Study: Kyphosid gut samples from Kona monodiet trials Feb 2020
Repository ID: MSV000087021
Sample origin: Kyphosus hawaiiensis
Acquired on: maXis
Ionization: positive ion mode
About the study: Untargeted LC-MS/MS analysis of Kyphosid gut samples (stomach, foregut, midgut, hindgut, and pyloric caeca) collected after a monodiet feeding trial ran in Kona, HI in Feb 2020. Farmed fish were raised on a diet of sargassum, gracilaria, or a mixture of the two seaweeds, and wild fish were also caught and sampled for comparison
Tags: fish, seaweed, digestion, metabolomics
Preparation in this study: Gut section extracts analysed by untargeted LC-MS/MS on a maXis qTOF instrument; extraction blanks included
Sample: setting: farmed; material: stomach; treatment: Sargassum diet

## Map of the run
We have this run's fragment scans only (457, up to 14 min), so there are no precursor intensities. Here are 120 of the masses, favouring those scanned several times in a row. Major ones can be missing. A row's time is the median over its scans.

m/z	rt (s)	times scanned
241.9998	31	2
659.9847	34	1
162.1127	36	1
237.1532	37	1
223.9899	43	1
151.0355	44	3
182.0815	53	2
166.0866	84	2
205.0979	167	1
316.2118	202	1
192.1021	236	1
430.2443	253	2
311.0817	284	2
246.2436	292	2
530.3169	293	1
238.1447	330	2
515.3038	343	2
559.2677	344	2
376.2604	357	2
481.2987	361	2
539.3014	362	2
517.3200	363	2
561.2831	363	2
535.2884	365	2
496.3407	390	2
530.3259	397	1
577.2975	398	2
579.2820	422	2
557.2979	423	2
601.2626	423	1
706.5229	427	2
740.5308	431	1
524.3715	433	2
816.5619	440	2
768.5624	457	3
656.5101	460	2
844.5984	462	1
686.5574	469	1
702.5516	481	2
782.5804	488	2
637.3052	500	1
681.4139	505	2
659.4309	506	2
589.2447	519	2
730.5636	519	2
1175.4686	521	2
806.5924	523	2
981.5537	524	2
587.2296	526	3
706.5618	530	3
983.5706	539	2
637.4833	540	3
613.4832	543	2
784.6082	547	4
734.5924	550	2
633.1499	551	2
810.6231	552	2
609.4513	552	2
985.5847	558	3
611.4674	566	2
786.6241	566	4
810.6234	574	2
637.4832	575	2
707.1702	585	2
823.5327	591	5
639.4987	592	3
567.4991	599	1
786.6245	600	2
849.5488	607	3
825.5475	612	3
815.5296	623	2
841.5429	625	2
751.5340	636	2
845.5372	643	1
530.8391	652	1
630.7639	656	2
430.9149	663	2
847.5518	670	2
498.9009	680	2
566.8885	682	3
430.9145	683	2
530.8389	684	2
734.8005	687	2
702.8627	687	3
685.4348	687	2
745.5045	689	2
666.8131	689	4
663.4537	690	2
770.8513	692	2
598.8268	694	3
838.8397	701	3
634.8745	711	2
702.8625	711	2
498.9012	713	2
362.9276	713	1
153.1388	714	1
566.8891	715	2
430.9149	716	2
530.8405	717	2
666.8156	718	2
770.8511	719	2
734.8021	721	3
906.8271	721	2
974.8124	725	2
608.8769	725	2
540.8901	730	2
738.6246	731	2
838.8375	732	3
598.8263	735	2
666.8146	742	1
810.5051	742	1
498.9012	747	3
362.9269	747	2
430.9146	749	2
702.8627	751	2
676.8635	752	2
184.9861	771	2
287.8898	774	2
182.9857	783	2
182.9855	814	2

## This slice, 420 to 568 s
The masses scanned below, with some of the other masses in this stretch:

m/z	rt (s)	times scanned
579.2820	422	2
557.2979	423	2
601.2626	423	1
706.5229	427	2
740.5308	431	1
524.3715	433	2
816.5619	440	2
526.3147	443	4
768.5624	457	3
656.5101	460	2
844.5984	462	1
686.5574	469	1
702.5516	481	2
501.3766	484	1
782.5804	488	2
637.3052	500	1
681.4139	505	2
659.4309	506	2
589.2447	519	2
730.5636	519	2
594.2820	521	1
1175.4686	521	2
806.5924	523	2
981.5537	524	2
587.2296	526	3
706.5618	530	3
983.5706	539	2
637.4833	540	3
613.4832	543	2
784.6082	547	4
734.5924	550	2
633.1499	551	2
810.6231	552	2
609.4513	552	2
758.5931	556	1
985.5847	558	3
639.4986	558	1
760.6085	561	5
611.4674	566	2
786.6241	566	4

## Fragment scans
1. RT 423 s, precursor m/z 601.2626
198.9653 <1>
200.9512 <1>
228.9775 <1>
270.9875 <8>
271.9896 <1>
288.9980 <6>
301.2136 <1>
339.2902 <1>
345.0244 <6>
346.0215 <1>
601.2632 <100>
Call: Ion formula probably C30H42NaO11+. A better scan would help confirm this.
Fragment ions:
  301.2136 C18H30NaO2+
  601.2632 C30H42NaO11+ precursor

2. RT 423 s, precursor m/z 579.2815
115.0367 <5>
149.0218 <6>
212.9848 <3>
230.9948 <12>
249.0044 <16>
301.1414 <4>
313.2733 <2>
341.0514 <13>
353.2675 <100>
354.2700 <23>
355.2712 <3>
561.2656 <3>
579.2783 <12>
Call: Likely the lipid SQMG 16:0 (C25H48O11S, [M+Na]+).
Fragment ions:
  115.0367 C3H8NaO3+
  341.0514 C9H18NaO10S+
  579.2783 C25H48NaO11S+ precursor

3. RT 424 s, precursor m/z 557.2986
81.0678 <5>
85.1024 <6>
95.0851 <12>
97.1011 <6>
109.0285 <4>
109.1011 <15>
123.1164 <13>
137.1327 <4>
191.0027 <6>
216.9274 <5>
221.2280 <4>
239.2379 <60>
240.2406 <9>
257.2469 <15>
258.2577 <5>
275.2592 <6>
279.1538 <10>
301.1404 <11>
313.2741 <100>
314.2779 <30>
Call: Elutes with scan 2, and the two masses fit one molecule, C25H48O11S, as [M+Na]+ there and [M+H]+ here. Tentatively the lipid SQMG 16:0 (C25H48O11S, [M+H]+).
Fragment ions:
  95.0851 C7H11+
  97.1011 C7H13+
  109.1011 C8H13+
  123.1164 C9H15+
  137.1327 C10H17+
  239.2379 C16H31O+
  257.2469 C16H33O2+
  275.2592 C16H35O3+
  313.2741 C19H37O3+

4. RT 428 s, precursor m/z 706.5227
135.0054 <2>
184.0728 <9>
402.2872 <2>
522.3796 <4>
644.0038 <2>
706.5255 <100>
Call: Tentative formulas, best first: C39H73NNaO8+ 0.15. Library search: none.

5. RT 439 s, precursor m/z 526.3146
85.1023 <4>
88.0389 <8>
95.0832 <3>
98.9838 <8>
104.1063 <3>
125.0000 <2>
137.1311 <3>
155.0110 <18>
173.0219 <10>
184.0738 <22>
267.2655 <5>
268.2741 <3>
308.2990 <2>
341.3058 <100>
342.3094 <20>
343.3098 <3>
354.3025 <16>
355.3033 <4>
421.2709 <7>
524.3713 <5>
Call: Tentatively the lipid LPS 18:0 (C24H48NO9P, [M+H]+).
Fragment ions:
  88.0389 C3H6NO2+
  98.9838 H4O4P+
  155.0110 C3H8O5P+
  173.0219 C3H10O6P+
  184.0738 C5H15NO4P+
  341.3058 C21H41O3+
  421.2709 C21H42O6P+

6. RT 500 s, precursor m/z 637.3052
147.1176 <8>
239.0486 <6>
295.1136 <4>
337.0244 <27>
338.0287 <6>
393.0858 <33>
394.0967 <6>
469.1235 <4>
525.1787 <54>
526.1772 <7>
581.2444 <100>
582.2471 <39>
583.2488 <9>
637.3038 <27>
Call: Ion formula probably C33H51O8P2+.
Candidates for C33H50O8P2 [M+H]+, with the chance of each:
  CC(C)(C)c1ccc(OP2(=O)OCC3(CO2)COP(=O)(Oc2ccc(C(C)(C)C)cc2C(C)(C)C)OC3)c(C(C)(C)C)c1 (0.47)
  something else (0.53)
Fragment ions:
  147.1176 C11H15+
  393.0858 C15H23O8P2+
  525.1787 C25H35O8P2+
  581.2444 C29H43O8P2+ loss of C4H8
  637.3038 C33H51O8P2+ precursor

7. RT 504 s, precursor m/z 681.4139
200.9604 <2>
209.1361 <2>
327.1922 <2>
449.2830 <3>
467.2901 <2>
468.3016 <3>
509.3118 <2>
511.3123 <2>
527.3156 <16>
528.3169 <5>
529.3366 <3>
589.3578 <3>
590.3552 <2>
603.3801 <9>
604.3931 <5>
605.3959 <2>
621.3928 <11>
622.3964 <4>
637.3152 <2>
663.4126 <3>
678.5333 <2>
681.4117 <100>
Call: [M+Na]+ of C42H58O6; best candidate, uncertain: Fucoxanthin, CC(=O)OC1CC(C)(C)C(=C=CC(C)=CC=CC(C)=CC=CC=C(C)C=CC=C(C)C(=O)CC23OC2(C)CC(O)CC3(C)C)C(C)(O)C1. Class: Prenol lipids. A better scan would help confirm this.
Candidates for C42H58O6 [M+Na]+, with the chance of each:
  Fucoxanthin, CC(=O)OC1CC(C)(C)C(=C=CC(C)=CC=CC(C)=CC=CC=C(C)C=CC=C(C)C(=O)CC23OC2(C)CC(O)CC3(C)C)C(C)(O)C1 (0.62)
  CC(=O)OC1CC(O)C(=C=C(C)C(C)=CC=CC(C)=CC=CC=C(C)C=CC=C(C)C(=O)CC23OC2(C)CC(O)CC3(C)C)C(C)(C)C1 (0.05)
  CC(=O)OC1CC(C)(C)C2(C=CC(C)=CC=CC(C)=CC=CC=C(C)C=CC=C(C)C(=O)CC34OC3(C)CC(O)CC4(C)C)OC2(C)C1 (0.04)
  CC(=O)OC1CC(C)(C)C(=CCC(C)=CC=CC(C)=CC=CC=C(C)C=CC=C(C)C(=O)CC23OC2(C)CC(O)CC32CC2)C(C)(O)C1 (0.03)
  something else (0.26)
Fragment ions:
  327.1922 C19H28NaO3+
  467.2901 C31H40NaO2+
  604.3931 C42H52O3+•
  621.3928 C40H54NaO4+ loss of C2H4O2
  681.4117 C42H58NaO6+ precursor

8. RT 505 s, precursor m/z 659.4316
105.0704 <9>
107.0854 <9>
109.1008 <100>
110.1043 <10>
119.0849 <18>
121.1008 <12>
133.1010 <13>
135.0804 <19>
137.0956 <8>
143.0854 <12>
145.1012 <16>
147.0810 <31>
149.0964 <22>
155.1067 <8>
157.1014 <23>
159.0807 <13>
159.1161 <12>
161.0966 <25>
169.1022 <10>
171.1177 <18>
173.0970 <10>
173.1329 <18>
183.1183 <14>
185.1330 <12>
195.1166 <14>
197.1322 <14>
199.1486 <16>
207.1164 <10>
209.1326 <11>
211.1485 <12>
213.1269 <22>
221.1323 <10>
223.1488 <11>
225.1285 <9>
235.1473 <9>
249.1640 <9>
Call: Appears at about the same time as scan 7, and together they fit one molecule, C42H58O6, as [M+Na]+ there and [M+H]+ here. Level 2: Fucoxanthin | C42H58O6 | [M+H]+ | CC(=O)OC1CC(C)(C)C(=C=CC(C)=CC=CC(C)=CC=CC=C(C)C=CC=C(C)C(=O)CC23OC2(C)CC(O)CC3(C)C)C(C)(O)C1. Belongs to Lipids and lipid-like molecules > Prenol lipids.
Fragment ions:
  107.0854 C8H11+
  109.1008 C8H13+
  119.0849 C9H11+
  121.1008 C9H13+
  133.1010 C10H13+
  135.0804 C9H11O+
  137.0956 C9H13O+
  143.0854 C11H11+
  145.1012 C11H13+
  147.0810 C10H11O+
  149.0964 C10H13O+
  155.1067 C9H15O2+
  157.1014 C12H13+
  159.0807 C11H11O+
  159.1161 C12H15+
  161.0966 C11H13O+
  171.1177 C13H15+
  173.0970 C12H13O+
  173.1329 C13H17+
  185.1330 C14H17+
  195.1166 C15H15+
  197.1322 C15H17+
  199.1486 C15H19+
  207.1164 C16H15+
  209.1326 C16H17+
  211.1485 C16H19+
  213.1269 C15H17O+
  221.1323 C17H17+
  223.1488 C17H19+
  225.1285 C16H17O+
  235.1473 C18H19+
  249.1640 C19H21+

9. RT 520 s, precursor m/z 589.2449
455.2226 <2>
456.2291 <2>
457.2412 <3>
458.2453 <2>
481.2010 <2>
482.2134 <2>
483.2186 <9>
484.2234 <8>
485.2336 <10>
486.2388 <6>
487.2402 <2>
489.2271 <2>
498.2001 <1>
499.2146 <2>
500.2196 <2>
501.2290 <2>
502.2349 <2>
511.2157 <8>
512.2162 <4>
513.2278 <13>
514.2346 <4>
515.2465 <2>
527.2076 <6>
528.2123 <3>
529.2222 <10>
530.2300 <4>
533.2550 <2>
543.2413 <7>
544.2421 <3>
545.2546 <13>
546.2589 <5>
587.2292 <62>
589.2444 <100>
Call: Ion formula probably C35H33N4O5+.
Candidates for C35H32N4O5 [M+H]+, with the chance of each:
  C=Cc1c(C)c2cc3nc(c4c5[nH]c(cc6nc(cc1[nH]2)C(C)=C6CC)c(C)c5C(=O)C4C(=O)OC)C(C=CC(=O)O)=C3C (0.47)
  something else (0.53)
Fragment ions:
  482.2134 C34H28NO2+
  484.2234 C29H30N3O4+
  511.2157 C33H27N4O2+ loss of C2H6O3
  513.2278 C33H29N4O2+ loss of C2H4O3
  527.2076 C33H27N4O3+ loss of C2H6O2
  529.2222 C33H29N4O3+ loss of C2H4O2
  543.2413 C34H31N4O3+ loss of CH2O2
  545.2546 C34H33N4O3+ loss of CO2
  589.2444 C35H33N4O5+ precursor

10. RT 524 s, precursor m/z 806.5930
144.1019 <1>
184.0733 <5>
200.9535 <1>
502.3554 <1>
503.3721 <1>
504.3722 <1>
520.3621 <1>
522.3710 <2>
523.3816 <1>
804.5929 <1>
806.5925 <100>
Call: Formula: undetermined. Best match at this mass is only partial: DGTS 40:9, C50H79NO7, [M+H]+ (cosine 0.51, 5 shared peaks).

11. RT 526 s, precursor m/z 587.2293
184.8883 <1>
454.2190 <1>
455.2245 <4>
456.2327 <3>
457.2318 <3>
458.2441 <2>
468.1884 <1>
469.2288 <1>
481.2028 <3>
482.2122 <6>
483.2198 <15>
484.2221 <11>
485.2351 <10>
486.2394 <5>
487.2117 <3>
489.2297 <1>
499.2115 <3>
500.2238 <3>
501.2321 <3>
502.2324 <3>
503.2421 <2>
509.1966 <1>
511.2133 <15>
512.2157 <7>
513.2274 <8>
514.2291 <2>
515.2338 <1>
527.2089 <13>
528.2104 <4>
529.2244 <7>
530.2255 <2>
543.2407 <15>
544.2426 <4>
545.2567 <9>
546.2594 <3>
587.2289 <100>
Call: Neutral losses: CO2 to 543.2407, C2H4O2 to 527.2089, C2H2O3 to 513.2274. Formula: undetermined. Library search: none.

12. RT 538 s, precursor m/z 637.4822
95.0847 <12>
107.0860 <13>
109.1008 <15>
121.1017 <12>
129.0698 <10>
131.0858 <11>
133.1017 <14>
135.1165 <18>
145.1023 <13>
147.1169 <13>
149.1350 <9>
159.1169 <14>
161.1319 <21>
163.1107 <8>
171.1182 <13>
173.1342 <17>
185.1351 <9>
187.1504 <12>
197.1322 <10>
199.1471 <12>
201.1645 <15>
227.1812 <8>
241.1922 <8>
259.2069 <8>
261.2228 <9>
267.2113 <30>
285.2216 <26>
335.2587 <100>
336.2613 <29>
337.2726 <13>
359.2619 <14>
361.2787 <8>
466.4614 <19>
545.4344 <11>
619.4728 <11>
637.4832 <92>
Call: C41H65O5+; most likely C41H64O5 as [M+H]+. No structure assigned.
Fragment ions:
  95.0847 C7H11+
  107.0860 C8H11+
  109.1008 C8H13+
  121.1017 C9H13+
  129.0698 C10H9+
  131.0858 C10H11+
  133.1017 C10H13+
  135.1165 C10H15+
  147.1169 C11H15+
  159.1169 C12H15+
  161.1319 C12H17+
  197.1322 C15H17+
  199.1471 C15H19+
  201.1645 C15H21+
  259.2069 C18H27O+
  261.2228 C18H29O+
  267.2113 C20H27+
  285.2216 C20H29O+
  335.2587 C21H35O3+
  337.2726 C21H37O3+
  545.4344 C38H57O2+ loss of C3H8O3
  619.4728 C41H63O4+ loss of H2O
  637.4832 C41H65O5+ precursor

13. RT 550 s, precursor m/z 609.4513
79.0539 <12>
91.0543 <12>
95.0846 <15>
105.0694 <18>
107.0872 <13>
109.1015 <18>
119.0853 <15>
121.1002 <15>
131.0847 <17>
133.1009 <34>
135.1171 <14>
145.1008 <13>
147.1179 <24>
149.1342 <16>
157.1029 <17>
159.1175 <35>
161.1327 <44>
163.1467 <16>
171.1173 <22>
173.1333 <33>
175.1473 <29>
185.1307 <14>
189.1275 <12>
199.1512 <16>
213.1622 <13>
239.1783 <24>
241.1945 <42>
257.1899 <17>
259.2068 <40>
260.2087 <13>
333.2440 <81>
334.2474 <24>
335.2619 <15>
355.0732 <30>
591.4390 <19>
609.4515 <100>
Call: Ion formula probably C39H61O5+.
Fragment ions:
  79.0539 C6H7+
  91.0543 C7H7+
  95.0846 C7H11+
  105.0694 C8H9+
  109.1015 C8H13+
  119.0853 C9H11+
  121.1002 C9H13+
  131.0847 C10H11+
  133.1009 C10H13+
  135.1171 C10H15+
  145.1008 C11H13+
  147.1179 C11H15+
  159.1175 C12H15+
  161.1327 C12H17+
  171.1173 C13H15+
  173.1333 C13H17+
  175.1473 C13H19+
  189.1275 C13H17O+
  239.1783 C18H23+
  241.1945 C18H25+
  257.1899 C18H25O+
  259.2068 C18H27O+
  333.2440 C21H33O3+
  591.4390 C39H59O4+ loss of H2O
  609.4515 C39H61O5+ precursor

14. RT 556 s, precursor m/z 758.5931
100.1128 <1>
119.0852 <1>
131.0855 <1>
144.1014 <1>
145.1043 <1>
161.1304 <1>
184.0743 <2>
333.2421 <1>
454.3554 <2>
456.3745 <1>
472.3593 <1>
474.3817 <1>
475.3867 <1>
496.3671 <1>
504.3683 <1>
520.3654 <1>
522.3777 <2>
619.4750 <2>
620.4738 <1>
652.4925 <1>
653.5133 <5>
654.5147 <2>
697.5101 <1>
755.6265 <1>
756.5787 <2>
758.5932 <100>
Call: By mass alone: 131.0855 C10H11+, 119.0852 C9H11+, 100.1128 C6H14N+. Formula: undetermined. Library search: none.

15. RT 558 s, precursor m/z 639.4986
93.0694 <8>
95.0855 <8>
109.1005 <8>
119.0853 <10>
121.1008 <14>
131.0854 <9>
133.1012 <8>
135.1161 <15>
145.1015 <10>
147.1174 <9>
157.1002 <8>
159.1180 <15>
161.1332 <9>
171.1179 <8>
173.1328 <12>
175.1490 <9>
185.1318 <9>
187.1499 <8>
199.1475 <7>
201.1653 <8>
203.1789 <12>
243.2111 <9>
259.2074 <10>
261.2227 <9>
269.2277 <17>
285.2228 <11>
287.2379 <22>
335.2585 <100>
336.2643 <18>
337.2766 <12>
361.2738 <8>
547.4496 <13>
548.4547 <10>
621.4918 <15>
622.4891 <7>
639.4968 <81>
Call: C41H67O5+; most likely C41H66O5 as [M+H]+. No structure assigned. Class: Glycerolipids.
Fragment ions:
  93.0694 C7H9+
  95.0855 C7H11+
  109.1005 C8H13+
  119.0853 C9H11+
  121.1008 C9H13+
  131.0854 C10H11+
  133.1012 C10H13+
  135.1161 C10H15+
  145.1015 C11H13+
  147.1174 C11H15+
  161.1332 C12H17+
  173.1328 C13H17+
  175.1490 C13H19+
  185.1318 C14H17+
  199.1475 C15H19+
  203.1789 C15H23+
  243.2111 C18H27+
  261.2227 C18H29O+
  269.2277 C20H29+
  285.2228 C20H29O+
  287.2379 C20H31O+
  335.2585 C21H35O3+
  361.2738 C23H37O3+
  547.4496 C38H59O2+ loss of C3H8O3
  639.4968 C41H67O5+ precursor

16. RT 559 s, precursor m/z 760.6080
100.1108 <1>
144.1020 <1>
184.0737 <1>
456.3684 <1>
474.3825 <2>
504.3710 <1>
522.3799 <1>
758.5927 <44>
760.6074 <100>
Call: Ion formula probably C46H82NO7+. A better scan would help confirm this.

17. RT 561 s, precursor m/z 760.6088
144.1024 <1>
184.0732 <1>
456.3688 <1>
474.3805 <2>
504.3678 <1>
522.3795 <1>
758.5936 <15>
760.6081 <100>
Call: Ion formula probably C46H82NO7+. A better scan would help confirm this.

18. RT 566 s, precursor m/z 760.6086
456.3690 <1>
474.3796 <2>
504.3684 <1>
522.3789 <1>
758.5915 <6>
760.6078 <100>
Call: Ion formula probably C46H82NO7+. A better scan would help confirm this.

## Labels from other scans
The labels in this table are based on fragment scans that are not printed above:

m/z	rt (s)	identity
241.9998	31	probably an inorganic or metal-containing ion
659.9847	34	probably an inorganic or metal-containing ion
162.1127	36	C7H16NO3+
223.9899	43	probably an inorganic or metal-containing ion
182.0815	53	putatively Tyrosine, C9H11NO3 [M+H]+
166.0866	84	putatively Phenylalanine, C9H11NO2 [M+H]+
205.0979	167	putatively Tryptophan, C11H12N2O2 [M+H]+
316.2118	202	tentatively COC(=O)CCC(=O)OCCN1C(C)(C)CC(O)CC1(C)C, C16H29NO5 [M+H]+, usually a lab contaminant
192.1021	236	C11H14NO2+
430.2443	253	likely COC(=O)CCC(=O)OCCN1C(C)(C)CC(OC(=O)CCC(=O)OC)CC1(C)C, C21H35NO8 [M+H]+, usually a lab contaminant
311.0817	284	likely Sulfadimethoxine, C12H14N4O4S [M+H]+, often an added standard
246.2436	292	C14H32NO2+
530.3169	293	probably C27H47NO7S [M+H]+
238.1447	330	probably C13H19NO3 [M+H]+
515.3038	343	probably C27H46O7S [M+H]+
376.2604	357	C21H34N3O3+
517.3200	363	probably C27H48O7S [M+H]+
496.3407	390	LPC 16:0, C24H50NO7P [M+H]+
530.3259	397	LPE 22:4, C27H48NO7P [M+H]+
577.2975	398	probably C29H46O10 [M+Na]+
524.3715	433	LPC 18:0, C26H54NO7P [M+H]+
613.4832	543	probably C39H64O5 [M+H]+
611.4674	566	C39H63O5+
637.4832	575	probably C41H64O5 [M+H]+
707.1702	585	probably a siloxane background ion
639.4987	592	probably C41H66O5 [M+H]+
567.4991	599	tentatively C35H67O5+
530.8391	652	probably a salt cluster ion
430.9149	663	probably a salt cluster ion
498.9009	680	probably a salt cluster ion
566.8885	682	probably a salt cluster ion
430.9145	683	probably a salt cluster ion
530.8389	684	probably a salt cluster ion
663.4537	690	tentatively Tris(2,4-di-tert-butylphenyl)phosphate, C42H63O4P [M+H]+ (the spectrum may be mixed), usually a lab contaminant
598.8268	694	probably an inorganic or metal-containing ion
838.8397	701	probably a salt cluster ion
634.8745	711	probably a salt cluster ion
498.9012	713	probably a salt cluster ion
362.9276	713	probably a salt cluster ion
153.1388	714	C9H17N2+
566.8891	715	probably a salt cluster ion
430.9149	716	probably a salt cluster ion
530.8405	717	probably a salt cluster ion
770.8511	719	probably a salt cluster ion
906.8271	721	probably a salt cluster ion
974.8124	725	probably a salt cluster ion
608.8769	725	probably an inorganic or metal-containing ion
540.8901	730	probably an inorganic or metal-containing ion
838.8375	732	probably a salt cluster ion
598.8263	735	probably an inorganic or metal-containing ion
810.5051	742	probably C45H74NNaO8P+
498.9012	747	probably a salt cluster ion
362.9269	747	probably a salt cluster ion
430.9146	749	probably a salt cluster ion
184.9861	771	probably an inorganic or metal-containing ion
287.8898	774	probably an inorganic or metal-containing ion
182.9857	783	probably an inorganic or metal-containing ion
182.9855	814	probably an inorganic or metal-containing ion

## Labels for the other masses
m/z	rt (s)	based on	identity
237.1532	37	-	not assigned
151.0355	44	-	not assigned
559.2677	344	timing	probably [M+2Na-H]+ of the molecule that gives 515.3038 (C27H46O7S)
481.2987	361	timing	probably [M+H-2H2O]+ of the molecule that gives 517.3200 (C27H48O7S)
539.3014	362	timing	probably [M+Na]+ of the molecule that gives 517.3200 (C27H48O7S)
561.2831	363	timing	probably [M+2Na-H]+ of the molecule that gives 517.3200 (C27H48O7S)
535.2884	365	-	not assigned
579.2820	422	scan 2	likely SQMG 16:0, C25H48O11S [M+Na]+
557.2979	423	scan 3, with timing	probably [M+H]+ of the molecule that gives 579.2820 (likely SQMG 16:0)
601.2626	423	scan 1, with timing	tentatively C30H42NaO11+, though it may just be [M+2Na-H]+ of the molecule that gives 579.2820 (likely SQMG 16:0)
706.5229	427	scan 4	not assigned
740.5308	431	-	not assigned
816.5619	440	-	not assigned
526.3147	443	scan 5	tentatively LPS 18:0, C24H48NO9P [M+H]+
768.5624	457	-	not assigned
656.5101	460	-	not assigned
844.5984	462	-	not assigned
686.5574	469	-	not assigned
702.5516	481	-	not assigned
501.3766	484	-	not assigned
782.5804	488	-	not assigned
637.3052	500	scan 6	tentatively C33H51O8P2+
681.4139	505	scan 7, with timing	probably [M+Na]+ of the molecule that gives 659.4309 (putatively Fucoxanthin)
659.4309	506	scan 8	putatively Fucoxanthin, C42H58O6 [M+H]+
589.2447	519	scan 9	tentatively C35H33N4O5+
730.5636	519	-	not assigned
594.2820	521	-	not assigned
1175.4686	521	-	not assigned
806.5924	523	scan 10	not assigned
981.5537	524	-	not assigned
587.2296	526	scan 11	not assigned
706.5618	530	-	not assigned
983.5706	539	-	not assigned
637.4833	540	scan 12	probably C41H64O5 [M+H]+
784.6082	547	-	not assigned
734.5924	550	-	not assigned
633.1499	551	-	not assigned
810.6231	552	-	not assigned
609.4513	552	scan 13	tentatively C39H61O5+
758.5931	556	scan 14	not assigned
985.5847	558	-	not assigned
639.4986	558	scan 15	probably C41H66O5 [M+H]+
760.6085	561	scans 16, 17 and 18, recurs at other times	tentatively C46H82NO7+ (perhaps background, or a peak's tail)
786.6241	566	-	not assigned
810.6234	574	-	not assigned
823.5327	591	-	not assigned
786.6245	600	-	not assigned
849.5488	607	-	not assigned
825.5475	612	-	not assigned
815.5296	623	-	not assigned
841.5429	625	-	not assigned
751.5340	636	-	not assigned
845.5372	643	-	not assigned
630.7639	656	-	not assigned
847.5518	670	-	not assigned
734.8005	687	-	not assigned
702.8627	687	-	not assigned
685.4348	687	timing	probably [M+Na]+ of the molecule that gives 663.4537 (tentatively Tris(2,4-di-tert-butylphenyl)phosphate), usually a lab contaminant
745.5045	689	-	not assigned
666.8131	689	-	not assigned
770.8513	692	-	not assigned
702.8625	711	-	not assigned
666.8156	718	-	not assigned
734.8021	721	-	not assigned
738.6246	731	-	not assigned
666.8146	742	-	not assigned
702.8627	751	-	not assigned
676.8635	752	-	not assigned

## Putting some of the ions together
- At 343 s, 2 masses probably come from one molecule, C27H46O7S: 515.3038 [M+H]+ and 559.2677 [M+2Na-H]+.
- At 363 s, 4 masses probably come from one molecule, C27H48O7S: 517.3200 [M+H]+, 539.3014 [M+Na]+, 481.2987 [M+H-2H2O]+ and 561.2831 [M+2Na-H]+.
- At 422 s, 2 masses probably come from one molecule, likely SQMG 16:0 (C25H48O11S): 579.2820 [M+Na]+ and 557.2979 [M+H]+.
- At 506 s, 2 masses probably come from one molecule, putatively Fucoxanthin (C42H58O6): 659.4309 [M+H]+ and 681.4139 [M+Na]+.
- At 690 s, 2 masses probably come from one molecule, tentatively Tris(2,4-di-tert-butylphenyl)phosphate (C42H63O4P), usually a lab contaminant: 663.4537 [M+H]+ and 685.4348 [M+Na]+.